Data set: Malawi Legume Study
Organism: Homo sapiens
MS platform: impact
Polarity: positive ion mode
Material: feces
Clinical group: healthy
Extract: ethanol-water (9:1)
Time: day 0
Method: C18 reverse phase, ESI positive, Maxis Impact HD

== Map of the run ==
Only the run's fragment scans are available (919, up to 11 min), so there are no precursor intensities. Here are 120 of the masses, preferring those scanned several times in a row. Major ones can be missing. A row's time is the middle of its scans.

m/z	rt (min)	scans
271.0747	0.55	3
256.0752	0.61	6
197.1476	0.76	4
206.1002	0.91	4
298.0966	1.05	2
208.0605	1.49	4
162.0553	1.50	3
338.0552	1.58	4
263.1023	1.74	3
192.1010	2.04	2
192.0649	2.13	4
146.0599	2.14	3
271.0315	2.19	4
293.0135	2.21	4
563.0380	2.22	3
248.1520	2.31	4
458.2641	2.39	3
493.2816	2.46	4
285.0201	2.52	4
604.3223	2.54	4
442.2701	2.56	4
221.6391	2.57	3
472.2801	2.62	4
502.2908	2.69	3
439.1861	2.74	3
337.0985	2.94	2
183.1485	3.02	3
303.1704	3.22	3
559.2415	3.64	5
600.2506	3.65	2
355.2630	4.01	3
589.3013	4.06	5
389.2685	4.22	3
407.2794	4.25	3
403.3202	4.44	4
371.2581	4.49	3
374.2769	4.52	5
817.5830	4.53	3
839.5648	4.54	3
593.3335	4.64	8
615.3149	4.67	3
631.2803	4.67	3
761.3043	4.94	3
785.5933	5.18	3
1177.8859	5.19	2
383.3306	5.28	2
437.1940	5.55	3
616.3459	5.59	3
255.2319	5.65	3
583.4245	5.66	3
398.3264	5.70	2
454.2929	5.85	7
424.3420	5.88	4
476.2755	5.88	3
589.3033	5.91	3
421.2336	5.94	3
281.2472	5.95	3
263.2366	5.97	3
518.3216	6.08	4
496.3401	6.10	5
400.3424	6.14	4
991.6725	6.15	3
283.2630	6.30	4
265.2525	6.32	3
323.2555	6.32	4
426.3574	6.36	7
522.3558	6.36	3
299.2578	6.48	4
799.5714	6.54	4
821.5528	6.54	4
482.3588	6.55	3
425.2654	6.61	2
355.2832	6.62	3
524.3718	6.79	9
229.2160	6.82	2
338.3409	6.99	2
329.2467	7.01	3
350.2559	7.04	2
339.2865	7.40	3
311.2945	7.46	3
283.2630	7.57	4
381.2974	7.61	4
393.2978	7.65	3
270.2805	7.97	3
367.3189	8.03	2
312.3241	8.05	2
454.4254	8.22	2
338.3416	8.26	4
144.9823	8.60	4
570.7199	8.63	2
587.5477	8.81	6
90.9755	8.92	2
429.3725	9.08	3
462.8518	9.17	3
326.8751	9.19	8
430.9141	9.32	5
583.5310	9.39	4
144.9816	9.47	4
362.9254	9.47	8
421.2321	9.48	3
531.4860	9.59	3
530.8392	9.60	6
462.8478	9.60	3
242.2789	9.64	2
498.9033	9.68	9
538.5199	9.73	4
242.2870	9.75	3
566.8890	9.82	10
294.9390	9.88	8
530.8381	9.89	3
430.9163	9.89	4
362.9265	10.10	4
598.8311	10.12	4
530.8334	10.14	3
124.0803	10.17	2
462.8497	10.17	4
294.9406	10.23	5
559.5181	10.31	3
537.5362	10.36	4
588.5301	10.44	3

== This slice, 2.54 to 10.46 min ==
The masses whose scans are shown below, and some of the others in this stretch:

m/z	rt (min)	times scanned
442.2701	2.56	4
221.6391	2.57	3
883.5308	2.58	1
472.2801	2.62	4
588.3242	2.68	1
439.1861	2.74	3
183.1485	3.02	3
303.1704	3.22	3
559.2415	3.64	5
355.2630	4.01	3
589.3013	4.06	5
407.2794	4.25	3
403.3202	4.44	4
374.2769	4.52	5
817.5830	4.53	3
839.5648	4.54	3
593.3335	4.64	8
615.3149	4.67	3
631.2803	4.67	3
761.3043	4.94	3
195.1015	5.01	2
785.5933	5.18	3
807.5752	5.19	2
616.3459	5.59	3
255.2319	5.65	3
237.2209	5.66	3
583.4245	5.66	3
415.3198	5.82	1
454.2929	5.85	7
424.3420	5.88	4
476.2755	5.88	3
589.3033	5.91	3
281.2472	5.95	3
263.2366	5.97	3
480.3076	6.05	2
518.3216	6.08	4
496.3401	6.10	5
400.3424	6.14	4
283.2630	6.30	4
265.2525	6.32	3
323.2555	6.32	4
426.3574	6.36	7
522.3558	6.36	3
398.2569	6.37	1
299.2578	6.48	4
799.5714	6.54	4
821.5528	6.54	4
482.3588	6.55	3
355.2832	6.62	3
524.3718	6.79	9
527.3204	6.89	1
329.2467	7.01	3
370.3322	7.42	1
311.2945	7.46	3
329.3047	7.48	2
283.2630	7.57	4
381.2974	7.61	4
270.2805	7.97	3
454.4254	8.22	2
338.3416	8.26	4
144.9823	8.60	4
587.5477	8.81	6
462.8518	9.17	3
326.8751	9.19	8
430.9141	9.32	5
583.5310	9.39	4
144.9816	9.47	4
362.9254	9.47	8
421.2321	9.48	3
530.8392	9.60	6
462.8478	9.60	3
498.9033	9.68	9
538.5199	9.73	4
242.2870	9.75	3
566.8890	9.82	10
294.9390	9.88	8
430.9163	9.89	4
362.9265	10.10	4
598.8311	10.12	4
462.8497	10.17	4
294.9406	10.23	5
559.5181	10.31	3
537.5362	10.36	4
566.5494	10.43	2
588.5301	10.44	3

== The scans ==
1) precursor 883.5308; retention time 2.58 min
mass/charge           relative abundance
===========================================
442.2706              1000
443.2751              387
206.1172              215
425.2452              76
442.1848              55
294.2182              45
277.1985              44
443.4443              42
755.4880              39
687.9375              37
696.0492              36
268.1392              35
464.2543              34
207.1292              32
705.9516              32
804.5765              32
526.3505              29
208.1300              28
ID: Tentative composition C50H71N6O8+. A better scan would help confirm this.
Fragment ions: 442.2706 C25H36N3O4+ | 294.2182 C16H28N3O2+ | 277.1985 C10H25N6O3+ | 206.1172 C12H16NO2+

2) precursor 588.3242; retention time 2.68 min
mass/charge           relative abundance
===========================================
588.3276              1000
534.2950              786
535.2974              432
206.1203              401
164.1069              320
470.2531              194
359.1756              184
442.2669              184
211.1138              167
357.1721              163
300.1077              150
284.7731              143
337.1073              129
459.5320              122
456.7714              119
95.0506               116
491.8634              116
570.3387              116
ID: Losses from the precursor: 3 H2O to 534.2950, C6H10O4 to 442.2669. No formula scored well. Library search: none.

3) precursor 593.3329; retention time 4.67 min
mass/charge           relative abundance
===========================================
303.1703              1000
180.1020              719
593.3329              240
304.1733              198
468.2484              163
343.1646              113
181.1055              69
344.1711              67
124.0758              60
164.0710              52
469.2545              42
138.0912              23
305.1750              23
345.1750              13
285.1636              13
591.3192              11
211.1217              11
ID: Likely formula C33H44N4O6 ([M+H]+, ion C33H45N4O6+).
Structure candidates for C33H44N4O6 [M+H]+, most likely first: 0.47 Urobilinogen, CCC1=C(C)C(Cc2[nH]c(Cc3[nH]c(CC4NC(=O)C(C)=C4CC)c(C)c3CCC(=O)O)c(CCC(=O)O)c2C)NC1=O | 0.14 CCC1=C(C)C(Cc2[nH]c(Cc3[nH]c(CC4NC(=O)C(CC)=C4C)c(C)c3CCC(=O)O)c(CCC(=O)O)c2C)NC1=O | 0.39 not listed
Fragment ions: 593.3329 precursor | 468.2484 C26H34N3O5+ | 343.1646 C19H23N2O4+ | 303.1703 C17H23N2O3+ | 180.1020 C10H14NO2+ | 164.0710 C9H10NO2+ | 124.0758 C7H10NO+

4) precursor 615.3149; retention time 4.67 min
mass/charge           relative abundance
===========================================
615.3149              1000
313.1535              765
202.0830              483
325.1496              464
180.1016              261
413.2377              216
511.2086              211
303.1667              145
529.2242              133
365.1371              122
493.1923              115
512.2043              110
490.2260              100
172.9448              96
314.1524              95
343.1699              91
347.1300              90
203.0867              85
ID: Appears at about the same time as scan 3, and the two masses fit one molecule, C33H44N4O6, as [M+H]+ there and [M+Na]+ here. [M+Na]+ of C33H44N4O6; best candidate, uncertain: Urobilinogen, CCC1=C(C)C(Cc2[nH]c(Cc3[nH]c(CC4NC(=O)C(C)=C4CC)c(C)c3CCC(=O)O)c(CCC(=O)O)c2C)NC1=O.
Structure candidates for C33H44N4O6 [M+Na]+, most likely first: 0.62 Urobilinogen, CCC1=C(C)C(Cc2[nH]c(Cc3[nH]c(CC4NC(=O)C(C)=C4CC)c(C)c3CCC(=O)O)c(CCC(=O)O)c2C)NC1=O | 0.09 CCC1=C(C)C(Cc2[nH]c(Cc3[nH]c(CC4NC(=O)C(CC)=C4C)c(C)c3CCC(=O)O)c(CCC(=O)O)c2C)NC1=O | 0.29 not listed
Fragment ions: 615.3149 precursor | 512.2043 C29H31NNaO6+ | 511.2086 C30H32NaO6+ | 490.2260 C29H32NO6+ | 343.1699 C24H23O2+ | 180.1016 C10H14NO2+

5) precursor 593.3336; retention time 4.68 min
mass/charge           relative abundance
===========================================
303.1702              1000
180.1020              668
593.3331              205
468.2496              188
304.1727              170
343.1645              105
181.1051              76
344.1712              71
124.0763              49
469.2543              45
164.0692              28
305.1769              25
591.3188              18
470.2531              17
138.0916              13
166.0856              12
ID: Elutes with scan 4, and the two masses fit one molecule, C33H44N4O6, as [M+Na]+ there and [M+H]+ here. So this ion is probably C33H45N4O6+.
Structure candidates for C33H44N4O6 [M+H]+, most likely first: 0.47 Urobilinogen, CCC1=C(C)C(Cc2[nH]c(Cc3[nH]c(CC4NC(=O)C(C)=C4CC)c(C)c3CCC(=O)O)c(CCC(=O)O)c2C)NC1=O | 0.14 CCC1=C(C)C(Cc2[nH]c(Cc3[nH]c(CC4NC(=O)C(CC)=C4C)c(C)c3CCC(=O)O)c(CCC(=O)O)c2C)NC1=O | 0.39 not listed
Fragment ions: 593.3331 precursor | 468.2496 C26H34N3O5+ | 343.1645 C19H23N2O4+ | 303.1702 C17H23N2O3+ | 180.1020 C10H14NO2+ | 124.0763 C7H10NO+

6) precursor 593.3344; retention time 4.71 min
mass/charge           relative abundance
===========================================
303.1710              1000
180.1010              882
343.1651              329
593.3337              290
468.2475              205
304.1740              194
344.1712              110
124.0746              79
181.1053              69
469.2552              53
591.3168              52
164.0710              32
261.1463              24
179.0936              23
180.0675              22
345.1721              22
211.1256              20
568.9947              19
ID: Comes out with scan 4, and the two masses fit one molecule, C33H44N4O6, as [M+Na]+ there and [M+H]+ here. So this ion is probably C33H45N4O6+.
Structure candidates for C33H44N4O6 [M+H]+, most likely first: 0.47 Urobilinogen, CCC1=C(C)C(Cc2[nH]c(Cc3[nH]c(CC4NC(=O)C(C)=C4CC)c(C)c3CCC(=O)O)c(CCC(=O)O)c2C)NC1=O | 0.14 CCC1=C(C)C(Cc2[nH]c(Cc3[nH]c(CC4NC(=O)C(CC)=C4C)c(C)c3CCC(=O)O)c(CCC(=O)O)c2C)NC1=O | 0.39 not listed
Fragment ions: 593.3337 precursor | 469.2552 C28H37O6+ | 468.2475 C26H34N3O5+ | 343.1651 C19H23N2O4+ | 303.1710 C17H23N2O3+ | 180.1010 C10H14NO2+

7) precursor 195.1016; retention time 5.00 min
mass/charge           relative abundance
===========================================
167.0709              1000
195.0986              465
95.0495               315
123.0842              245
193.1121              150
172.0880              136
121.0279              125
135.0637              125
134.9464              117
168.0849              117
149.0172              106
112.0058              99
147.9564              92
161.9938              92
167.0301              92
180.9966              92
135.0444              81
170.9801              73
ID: Likely formula C11H14O3 ([M+H]+, ion C11H15O3+).
Structure candidates for C11H14O3 [M+H]+, most likely first: 0.13 Butyl paraben, CCCCOC(=O)c1ccc(O)cc1 | 0.07 Ethyl 4-ethoxybenzoate, CCOC(=O)c1ccc(OCC)cc1 | 0.80 not listed
Fragment ions: 167.0709 C9H11O3+ | 135.0444 C8H7O2+ | 121.0279 C7H5O2+ | 95.0495 C6H7O+

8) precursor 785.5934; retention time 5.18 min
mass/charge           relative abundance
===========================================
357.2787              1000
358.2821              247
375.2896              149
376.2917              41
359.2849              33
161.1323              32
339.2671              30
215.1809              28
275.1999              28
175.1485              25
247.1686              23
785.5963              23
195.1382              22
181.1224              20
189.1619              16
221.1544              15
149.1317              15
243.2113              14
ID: Ion formula C48H81O8+; adduct and structure open.
Fragment ions: 785.5963 precursor | 375.2896 C24H39O3+ | 357.2787 C24H37O2+

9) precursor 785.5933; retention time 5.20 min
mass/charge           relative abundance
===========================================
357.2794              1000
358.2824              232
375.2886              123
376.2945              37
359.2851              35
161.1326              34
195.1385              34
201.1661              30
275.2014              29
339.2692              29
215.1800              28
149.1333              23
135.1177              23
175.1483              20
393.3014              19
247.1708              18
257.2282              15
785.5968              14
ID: Ion formula C48H81O8+; adduct and structure open.
Fragment ions: 785.5968 precursor | 375.2886 C24H39O3+ | 357.2794 C24H37O2+

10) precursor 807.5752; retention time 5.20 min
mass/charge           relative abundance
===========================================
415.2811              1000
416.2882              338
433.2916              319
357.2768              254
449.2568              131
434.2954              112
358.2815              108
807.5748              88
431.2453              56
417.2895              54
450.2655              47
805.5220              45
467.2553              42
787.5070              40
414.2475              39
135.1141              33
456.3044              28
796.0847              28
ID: Ion formula C48H80NaO8+; adduct and structure open.
Fragment ions: 807.5748 precursor | 449.2568 C25H37O7+ | 431.2453 C25H35O6+

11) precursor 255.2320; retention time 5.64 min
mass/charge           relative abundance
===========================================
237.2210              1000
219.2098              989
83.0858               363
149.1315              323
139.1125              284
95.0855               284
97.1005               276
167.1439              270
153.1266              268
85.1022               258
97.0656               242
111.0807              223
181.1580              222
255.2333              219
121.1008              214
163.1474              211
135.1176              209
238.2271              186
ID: Ion formula C16H31O2+; adduct and structure open.
Fragment ions: 255.2333 precursor | 237.2210 C16H29O+ | 219.2098 C16H27+ | 181.1580 C12H21O+ | 167.1439 C11H19O+ | 153.1266 C10H17O+ | 139.1125 C9H15O+ | 135.1176 C10H15+ | 121.1008 C9H13+ | 111.0807 C7H11O+ | 97.1005 C7H13+ | 97.0656 C6H9O+ | 95.0855 C7H11+ | 85.1022 C6H13+ | 83.0858 C6H11+

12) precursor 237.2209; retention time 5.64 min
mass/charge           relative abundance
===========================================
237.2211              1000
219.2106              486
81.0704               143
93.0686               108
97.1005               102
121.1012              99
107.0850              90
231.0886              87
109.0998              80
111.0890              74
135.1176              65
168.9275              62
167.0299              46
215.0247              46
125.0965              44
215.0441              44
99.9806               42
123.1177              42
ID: Ion formula C16H29O+; adduct and structure open.
Structure candidates for C16H28O [M+H]+, most likely first: 0.10 Ambroxide, CC1(C)CCCC2(C)C1CCC1(C)OCCC12 | 0.90 not listed
Fragment ions: 237.2211 precursor | 219.2106 C16H27+ | 135.1176 C10H15+ | 125.0965 C8H13O+ | 123.1177 C9H15+ | 121.1012 C9H13+ | 107.0850 C8H11+ | 97.1005 C7H13+ | 81.0704 C6H9+

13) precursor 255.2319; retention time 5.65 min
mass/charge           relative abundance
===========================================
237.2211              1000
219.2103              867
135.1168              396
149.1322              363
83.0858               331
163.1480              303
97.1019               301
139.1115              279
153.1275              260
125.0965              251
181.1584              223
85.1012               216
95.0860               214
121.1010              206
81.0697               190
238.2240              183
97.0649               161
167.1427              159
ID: Ion formula C16H31O2+; adduct and structure open.
Fragment ions: 237.2211 C16H29O+ | 219.2103 C16H27+ | 181.1584 C12H21O+ | 167.1427 C11H19O+ | 153.1275 C10H17O+ | 139.1115 C9H15O+ | 135.1168 C10H15+ | 125.0965 C8H13O+ | 121.1010 C9H13+ | 97.1019 C7H13+ | 97.0649 C6H9O+ | 95.0860 C7H11+ | 85.1012 C6H13+ | 83.0858 C6H11+ | 81.0697 C6H9+

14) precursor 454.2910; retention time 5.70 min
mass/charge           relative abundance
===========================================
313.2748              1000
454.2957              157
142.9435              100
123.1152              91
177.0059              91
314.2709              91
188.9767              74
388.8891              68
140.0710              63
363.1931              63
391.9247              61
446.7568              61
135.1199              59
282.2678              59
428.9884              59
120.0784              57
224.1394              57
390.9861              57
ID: Fragments are those of a lysophosphatidylethanolamine. Mass fits LPE 16:0, C21H44NO7P, as [M+H]+. Branching and the place of the chain on the backbone are not determined.
Fragment ions: 454.2957 precursor | 314.2709 C18H36NO3+ | 313.2748 C19H37O3+ | 224.1394 C9H23NO3P+ | 140.0710 C7H10NO2+

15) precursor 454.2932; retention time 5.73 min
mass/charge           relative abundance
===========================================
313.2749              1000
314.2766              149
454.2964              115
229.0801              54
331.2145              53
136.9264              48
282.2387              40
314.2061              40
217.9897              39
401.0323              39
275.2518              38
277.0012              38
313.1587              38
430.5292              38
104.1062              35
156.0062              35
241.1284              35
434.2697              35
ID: [M+H]+ of LPE 16:0, C21H44NO7P (rule-based lipid annotation). Branching and the place of the chain on the backbone are not determined.
Fragment ions: 454.2964 precursor | 313.2749 C19H37O3+

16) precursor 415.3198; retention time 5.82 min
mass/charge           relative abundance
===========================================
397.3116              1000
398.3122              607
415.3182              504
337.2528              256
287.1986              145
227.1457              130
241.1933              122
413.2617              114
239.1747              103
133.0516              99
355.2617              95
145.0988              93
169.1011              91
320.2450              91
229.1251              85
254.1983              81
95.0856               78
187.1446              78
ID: Ion formula C27H43O3+; adduct and structure open.
Fragment ions: 415.3182 precursor | 397.3116 C27H41O2+ | 355.2617 C24H35O2+ | 337.2528 C24H33O+ | 287.1986 C19H27O2+ | 241.1933 C18H25+ | 169.1011 C13H13+ | 95.0856 C7H11+

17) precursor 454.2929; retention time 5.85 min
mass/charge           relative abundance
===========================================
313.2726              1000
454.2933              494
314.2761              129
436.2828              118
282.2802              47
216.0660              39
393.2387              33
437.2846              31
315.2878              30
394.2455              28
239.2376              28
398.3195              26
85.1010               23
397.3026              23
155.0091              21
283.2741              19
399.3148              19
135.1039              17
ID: lysophosphatidylethanolamine; LPE 16:0; C21H44NO7P; [M+H]+.
Fragment ions: 454.2933 precursor | 436.2828 C21H43NO6P+ | 313.2726 C19H37O3+ | 282.2802 C18H36NO+

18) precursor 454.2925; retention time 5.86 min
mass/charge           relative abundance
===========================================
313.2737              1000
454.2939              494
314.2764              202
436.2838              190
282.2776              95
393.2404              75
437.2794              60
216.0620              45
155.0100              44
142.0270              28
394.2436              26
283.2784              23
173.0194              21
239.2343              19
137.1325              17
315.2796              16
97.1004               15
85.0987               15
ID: [M+H]+ of LPE 16:0, C21H44NO7P (rule-based lipid annotation).
Fragment ions: 454.2939 precursor | 436.2838 C21H43NO6P+ | 393.2404 C19H38O6P+ | 313.2737 C19H37O3+ | 282.2776 C18H36NO+ | 216.0620 C5H15NO6P+ | 155.0100 C3H8O5P+

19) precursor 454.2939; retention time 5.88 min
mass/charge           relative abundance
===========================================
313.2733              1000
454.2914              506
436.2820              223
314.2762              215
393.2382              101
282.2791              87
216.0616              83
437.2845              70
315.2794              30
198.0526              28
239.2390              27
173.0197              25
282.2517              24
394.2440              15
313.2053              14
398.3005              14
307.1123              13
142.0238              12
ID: Lipid: LPE 16:0 (C21H44NO7P, [M+H]+). The spectrum gives chain length, not branching or attachment site.
Fragment ions: 454.2914 precursor | 436.2820 C21H43NO6P+ | 393.2382 C19H38O6P+ | 313.2733 C19H37O3+ | 282.2791 C18H36NO+ | 216.0616 C5H15NO6P+

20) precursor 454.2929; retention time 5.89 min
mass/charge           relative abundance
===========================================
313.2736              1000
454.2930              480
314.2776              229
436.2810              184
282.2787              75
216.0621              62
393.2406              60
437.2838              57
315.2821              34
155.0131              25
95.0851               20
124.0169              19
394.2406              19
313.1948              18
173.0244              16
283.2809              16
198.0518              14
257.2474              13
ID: Lipid: LPE 16:0 (C21H44NO7P, [M+H]+). The spectrum gives chain length, not branching or attachment site.
Fragment ions: 454.2930 precursor | 436.2810 C21H43NO6P+ | 393.2406 C19H38O6P+ | 313.2736 C19H37O3+ | 282.2787 C18H36NO+ | 216.0621 C5H15NO6P+

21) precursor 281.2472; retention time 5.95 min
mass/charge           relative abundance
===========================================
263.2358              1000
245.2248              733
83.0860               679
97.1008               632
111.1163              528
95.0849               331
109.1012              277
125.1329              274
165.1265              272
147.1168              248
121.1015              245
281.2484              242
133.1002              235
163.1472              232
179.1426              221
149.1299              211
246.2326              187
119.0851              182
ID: Ion formula C18H33O2+; adduct and structure open.
Fragment ions: 281.2484 precursor | 263.2358 C18H31O+ | 245.2248 C18H29+ | 179.1426 C12H19O+ | 165.1265 C11H17O+ | 163.1472 C12H19+ | 147.1168 C11H15+ | 133.1002 C10H13+ | 125.1329 C9H17+ | 121.1015 C9H13+ | 119.0851 C9H11+ | 111.1163 C8H15+ | 109.1012 C8H13+ | 97.1008 C7H13+ | 95.0849 C7H11+ | 83.0860 C6H11+

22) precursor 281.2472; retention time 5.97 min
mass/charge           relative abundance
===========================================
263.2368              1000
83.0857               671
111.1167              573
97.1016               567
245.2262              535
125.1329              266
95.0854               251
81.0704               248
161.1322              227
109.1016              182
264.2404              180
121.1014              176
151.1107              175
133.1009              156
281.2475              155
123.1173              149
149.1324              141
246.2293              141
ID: Ion formula C18H33O2+; adduct and structure open. Likely class: Fatty Acyls.
Fragment ions: 281.2475 precursor | 263.2368 C18H31O+ | 245.2262 C18H29+ | 151.1107 C10H15O+ | 149.1324 C11H17+ | 133.1009 C10H13+ | 125.1329 C9H17+ | 123.1173 C9H15+ | 121.1014 C9H13+ | 111.1167 C8H15+ | 109.1016 C8H13+ | 97.1016 C7H13+ | 95.0854 C7H11+ | 83.0857 C6H11+ | 81.0704 C6H9+

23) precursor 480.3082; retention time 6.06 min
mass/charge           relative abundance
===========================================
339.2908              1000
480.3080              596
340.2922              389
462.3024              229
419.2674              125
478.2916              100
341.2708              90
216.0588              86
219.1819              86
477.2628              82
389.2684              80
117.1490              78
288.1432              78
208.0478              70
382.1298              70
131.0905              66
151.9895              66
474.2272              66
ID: LPE 18:1, C23H46NO7P, [M+H]+; lysophosphatidylethanolamine by its class-specific fragments. Double-bond position and branching are not determined.
Fragment ions: 480.3080 precursor | 341.2708 C20H37O4+ | 339.2908 C21H39O3+

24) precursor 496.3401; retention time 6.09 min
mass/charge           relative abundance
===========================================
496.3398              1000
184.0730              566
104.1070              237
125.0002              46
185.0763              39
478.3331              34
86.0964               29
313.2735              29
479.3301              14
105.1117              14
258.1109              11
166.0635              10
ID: LPC 16:0, C24H50NO7P, [M+H]+; lysophosphatidylcholine by its class-specific fragments. The spectrum gives chain length, not branching or attachment site.
Fragment ions: 496.3398 precursor | 478.3331 C24H49NO6P+ | 313.2735 C19H37O3+ | 184.0730 C5H15NO4P+ | 125.0002 C2H6O4P+ | 104.1070 C5H14NO+ | 86.0964 C5H12N+

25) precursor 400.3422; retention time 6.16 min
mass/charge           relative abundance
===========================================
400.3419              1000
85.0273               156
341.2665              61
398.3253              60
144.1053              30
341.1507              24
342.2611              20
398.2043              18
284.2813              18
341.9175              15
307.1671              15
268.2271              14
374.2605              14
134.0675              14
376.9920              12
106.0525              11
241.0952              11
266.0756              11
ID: Ion formula C23H46NO4+; adduct and structure open. Likely class: Fatty Acyls.
Fragment ions: 400.3419 precursor | 341.2665 C20H37O4+ | 268.2271 C16H30NO2+ | 85.0273 C4H5O2+

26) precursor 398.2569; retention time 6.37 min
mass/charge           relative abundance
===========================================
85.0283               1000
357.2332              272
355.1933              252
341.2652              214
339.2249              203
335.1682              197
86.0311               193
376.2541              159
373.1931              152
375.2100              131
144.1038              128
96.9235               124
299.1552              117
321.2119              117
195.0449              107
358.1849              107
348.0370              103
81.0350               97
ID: By mass alone: 85.0283 C4H5O2+. No formula scored well. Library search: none.

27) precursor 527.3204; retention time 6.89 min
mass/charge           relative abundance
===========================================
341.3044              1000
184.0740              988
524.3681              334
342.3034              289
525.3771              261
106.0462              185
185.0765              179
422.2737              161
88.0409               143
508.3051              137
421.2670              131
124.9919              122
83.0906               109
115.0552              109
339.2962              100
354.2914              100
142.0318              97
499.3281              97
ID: Tentatively the lipid LPS 18:0 (C24H48NO9P, [M+H]+). The selected precursor is its M+1 isotope peak.

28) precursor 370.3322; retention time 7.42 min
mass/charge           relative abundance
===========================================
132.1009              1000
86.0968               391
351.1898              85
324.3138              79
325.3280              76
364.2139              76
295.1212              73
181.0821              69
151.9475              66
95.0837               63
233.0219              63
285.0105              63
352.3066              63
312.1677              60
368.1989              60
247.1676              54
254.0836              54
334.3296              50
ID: Ion formula C22H44NO3+; adduct and structure open.
Fragment ions: 132.1009 C6H14NO2+ | 86.0968 C5H12N+

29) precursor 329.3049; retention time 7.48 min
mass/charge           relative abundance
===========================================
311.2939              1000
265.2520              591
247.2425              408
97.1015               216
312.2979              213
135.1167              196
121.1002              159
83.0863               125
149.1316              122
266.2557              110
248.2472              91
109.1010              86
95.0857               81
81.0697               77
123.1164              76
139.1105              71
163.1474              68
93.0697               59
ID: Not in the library, but it fragments like Methyl 12-hydroxyoctadecanoate (CCCCCCC(O)CCCCCCCCCCC(=O)OC) offset by +14.0157 = +CH2. 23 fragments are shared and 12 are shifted. So [M+H]+ of C20H40O3. Suggests one more CH2 (methylated form or homolog). Treat the relationship as a lead only.
Fragment ions: 311.2939 C20H39O2+ | 265.2520 C18H33O+ | 247.2425 C18H31+ | 163.1474 C12H19+ | 149.1316 C11H17+ | 135.1167 C10H15+ | 123.1164 C9H15+ | 121.1002 C9H13+ | 109.1010 C8H13+ | 97.1015 C7H13+ | 95.0857 C7H11+ | 83.0863 C6H11+ | 81.0697 C6H9+

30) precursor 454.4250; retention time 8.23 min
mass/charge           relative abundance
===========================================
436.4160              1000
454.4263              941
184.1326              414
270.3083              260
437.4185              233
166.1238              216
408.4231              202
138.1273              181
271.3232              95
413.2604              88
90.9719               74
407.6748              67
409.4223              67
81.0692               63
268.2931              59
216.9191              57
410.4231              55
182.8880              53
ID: Ion formula C28H56NO3+; adduct and structure open.
Structure candidates for C28H55NO3 [M+H]+, most likely first: 0.15 10-(octadecylamino)-10-oxodecanoic acid, CCCCCCCCCCCCCCCCCCNC(=O)CCCCCCCCC(=O)O | 0.85 not listed
Fragment ions: 454.4263 precursor | 436.4160 C28H54NO2+ | 408.4231 C27H54NO+ | 184.1326 C10H18NO2+ | 166.1238 C10H16NO+ | 138.1273 C9H16N+ | 81.0692 C6H9+

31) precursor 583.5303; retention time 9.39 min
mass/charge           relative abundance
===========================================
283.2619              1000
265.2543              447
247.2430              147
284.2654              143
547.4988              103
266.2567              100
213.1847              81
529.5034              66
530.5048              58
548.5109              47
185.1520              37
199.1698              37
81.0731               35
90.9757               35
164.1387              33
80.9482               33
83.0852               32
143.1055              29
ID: Likely formula C36H70O5 ([M+H]+, ion C36H71O5+).
Structure candidates for C36H70O5 [M+H]+, most likely first: 0.13 12-(12-hydroxyoctadecanoyloxy)octadecanoic acid, CCCCCCC(O)CCCCCCCCCCC(=O)OC(CCCCCC)CCCCCCCCCCC(=O)O | 0.06 12-(7-hydroxyoctadecanoyloxy)octadecanoic acid, CCCCCCCCCCCC(O)CCCCCC(=O)OC(CCCCCC)CCCCCCCCCCC(=O)O | 0.81 not listed
Fragment ions: 283.2619 C18H35O2+ | 265.2543 C18H33O+ | 247.2430 C18H31+ | 213.1847 C13H25O2+

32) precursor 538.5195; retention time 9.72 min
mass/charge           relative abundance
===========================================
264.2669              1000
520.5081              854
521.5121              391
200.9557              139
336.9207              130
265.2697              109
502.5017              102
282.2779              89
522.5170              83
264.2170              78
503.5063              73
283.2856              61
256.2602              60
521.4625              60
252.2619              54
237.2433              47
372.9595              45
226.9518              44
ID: Level 3: Cer 18:1;O2/16:0 | C34H67NO3 | [M+H]+.
Fragment ions: 520.5081 C34H66NO2+ | 502.5017 C34H64NO+ | 282.2779 C18H36NO+ | 264.2669 C18H34N+

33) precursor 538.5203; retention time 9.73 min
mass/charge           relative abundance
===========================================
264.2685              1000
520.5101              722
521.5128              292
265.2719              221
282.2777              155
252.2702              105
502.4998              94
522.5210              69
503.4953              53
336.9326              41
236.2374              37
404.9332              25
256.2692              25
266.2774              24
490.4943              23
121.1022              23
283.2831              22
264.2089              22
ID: Level 3: Cer 18:1;O2/16:0 | C34H67NO3 | [M+H]+.
Fragment ions: 520.5101 C34H66NO2+ | 502.4998 C34H64NO+ | 282.2777 C18H36NO+ | 264.2685 C18H34N+ | 252.2702 C17H34N+

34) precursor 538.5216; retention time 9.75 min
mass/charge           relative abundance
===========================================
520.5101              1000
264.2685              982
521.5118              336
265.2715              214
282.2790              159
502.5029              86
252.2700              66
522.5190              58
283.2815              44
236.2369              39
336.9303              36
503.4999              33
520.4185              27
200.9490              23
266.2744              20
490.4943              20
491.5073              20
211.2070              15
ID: Level 3: Cer 18:1;O2/16:0 | C34H67NO3 | [M+H]+.
Fragment ions: 520.5101 C34H66NO2+ | 282.2790 C18H36NO+ | 264.2685 C18H34N+ | 252.2700 C17H34N+

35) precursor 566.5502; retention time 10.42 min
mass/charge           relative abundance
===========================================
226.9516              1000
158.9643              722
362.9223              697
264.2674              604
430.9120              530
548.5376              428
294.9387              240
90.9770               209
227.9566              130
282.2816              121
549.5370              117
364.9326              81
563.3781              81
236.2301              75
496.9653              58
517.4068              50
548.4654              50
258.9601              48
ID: The fragments point to ceramide: Cer 18:1;O2/18:0, C36H71NO3, [M+H]+.
Fragment ions: 548.5376 C36H70NO2+ | 282.2816 C18H36NO+ | 264.2674 C18H34N+

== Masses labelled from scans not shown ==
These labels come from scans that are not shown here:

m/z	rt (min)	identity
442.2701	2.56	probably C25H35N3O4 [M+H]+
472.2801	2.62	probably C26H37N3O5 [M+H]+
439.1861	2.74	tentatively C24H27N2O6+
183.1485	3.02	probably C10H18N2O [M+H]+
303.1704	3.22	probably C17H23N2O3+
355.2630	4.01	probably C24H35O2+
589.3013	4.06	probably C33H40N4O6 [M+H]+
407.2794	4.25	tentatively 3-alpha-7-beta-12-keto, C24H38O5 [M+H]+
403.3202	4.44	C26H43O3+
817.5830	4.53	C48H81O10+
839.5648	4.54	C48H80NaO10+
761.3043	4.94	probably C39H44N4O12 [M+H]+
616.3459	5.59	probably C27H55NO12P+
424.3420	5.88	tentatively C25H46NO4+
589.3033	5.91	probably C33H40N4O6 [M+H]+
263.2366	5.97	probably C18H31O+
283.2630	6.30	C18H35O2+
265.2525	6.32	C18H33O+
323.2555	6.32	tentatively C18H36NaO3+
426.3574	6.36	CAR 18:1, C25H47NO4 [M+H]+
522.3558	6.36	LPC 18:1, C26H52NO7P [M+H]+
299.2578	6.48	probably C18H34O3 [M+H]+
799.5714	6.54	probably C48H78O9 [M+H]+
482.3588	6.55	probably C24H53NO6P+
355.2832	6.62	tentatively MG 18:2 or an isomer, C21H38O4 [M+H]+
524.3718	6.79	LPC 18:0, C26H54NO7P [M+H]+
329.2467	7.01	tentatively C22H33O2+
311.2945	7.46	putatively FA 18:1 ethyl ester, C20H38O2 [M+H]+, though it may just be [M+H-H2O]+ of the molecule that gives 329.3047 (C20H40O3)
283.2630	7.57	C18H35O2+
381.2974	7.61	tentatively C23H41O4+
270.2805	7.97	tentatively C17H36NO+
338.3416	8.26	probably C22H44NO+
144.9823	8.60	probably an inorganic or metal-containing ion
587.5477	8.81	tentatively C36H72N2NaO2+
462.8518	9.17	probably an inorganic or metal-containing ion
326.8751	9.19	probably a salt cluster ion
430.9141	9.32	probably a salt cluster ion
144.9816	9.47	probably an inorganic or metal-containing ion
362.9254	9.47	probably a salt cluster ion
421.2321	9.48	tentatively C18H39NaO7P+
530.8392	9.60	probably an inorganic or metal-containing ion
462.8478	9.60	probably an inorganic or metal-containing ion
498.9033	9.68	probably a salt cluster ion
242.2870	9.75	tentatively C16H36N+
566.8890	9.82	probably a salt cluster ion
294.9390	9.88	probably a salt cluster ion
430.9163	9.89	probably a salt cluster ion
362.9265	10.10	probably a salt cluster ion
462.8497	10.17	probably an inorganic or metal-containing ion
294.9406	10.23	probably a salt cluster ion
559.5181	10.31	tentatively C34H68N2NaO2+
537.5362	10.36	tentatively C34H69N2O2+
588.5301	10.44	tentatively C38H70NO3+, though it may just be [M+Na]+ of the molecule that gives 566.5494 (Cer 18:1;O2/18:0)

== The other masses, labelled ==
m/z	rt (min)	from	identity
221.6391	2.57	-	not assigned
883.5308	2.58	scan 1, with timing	probably [2M+H]+ of the molecule that gives 442.2701 (C25H35N3O4)
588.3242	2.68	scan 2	not assigned
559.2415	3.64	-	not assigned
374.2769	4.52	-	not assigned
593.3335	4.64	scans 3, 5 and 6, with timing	probably [M+H]+ of the molecule that gives 615.3149 (tentatively Urobilinogen)
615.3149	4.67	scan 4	tentatively Urobilinogen, C33H44N4O6 [M+Na]+
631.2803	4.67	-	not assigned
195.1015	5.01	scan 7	probably C11H14O3 [M+H]+
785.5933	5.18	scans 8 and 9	C48H81O8+
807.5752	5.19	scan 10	C48H80NaO8+
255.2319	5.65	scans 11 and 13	C16H31O2+
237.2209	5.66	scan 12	C16H29O+
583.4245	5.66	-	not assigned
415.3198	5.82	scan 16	C27H43O3+
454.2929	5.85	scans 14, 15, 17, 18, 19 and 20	LPE 16:0, C21H44NO7P [M+H]+
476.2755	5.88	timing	probably [M+Na]+ of the molecule that gives 454.2929 (LPE 16:0)
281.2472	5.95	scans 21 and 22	C18H33O2+
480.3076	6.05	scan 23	LPE 18:1, C23H46NO7P [M+H]+
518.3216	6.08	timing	probably [M+Na]+ of the molecule that gives 496.3401 (LPC 16:0)
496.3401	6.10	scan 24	LPC 16:0, C24H50NO7P [M+H]+
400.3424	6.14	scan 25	C23H46NO4+
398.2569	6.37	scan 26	not assigned
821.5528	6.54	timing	probably [M+Na]+ of the molecule that gives 799.5714 (C48H78O9)
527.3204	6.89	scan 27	perhaps an isotope peak of C24H49NO9P+
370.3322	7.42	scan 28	C22H44NO3+
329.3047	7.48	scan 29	probably C20H40O3 [M+H]+
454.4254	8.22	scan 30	C28H56NO3+
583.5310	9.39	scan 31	probably C36H70O5 [M+H]+
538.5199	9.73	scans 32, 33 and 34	Cer 18:1;O2/16:0, C34H67NO3 [M+H]+
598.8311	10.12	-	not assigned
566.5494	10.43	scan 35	Cer 18:1;O2/18:0, C36H71NO3 [M+H]+

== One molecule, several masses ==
- At 2.56 min, 2 masses probably come from one molecule, C25H35N3O4: 442.2701 [M+H]+ and 883.5308 [2M+H]+.
- At 4.67 min, 2 masses probably come from one molecule, tentatively Urobilinogen (C33H44N4O6): 615.3149 [M+Na]+ and 593.3335 [M+H]+.
- At 5.85 min, 2 masses probably come from one molecule, LPE 16:0 (C21H44NO7P): 454.2929 [M+H]+ and 476.2755 [M+Na]+.
- At 6.10 min, 2 masses probably come from one molecule, LPC 16:0 (C24H50NO7P): 496.3401 [M+H]+ and 518.3216 [M+Na]+.
- At 6.54 min, 2 masses probably come from one molecule, C48H78O9: 799.5714 [M+H]+ and 821.5528 [M+Na]+.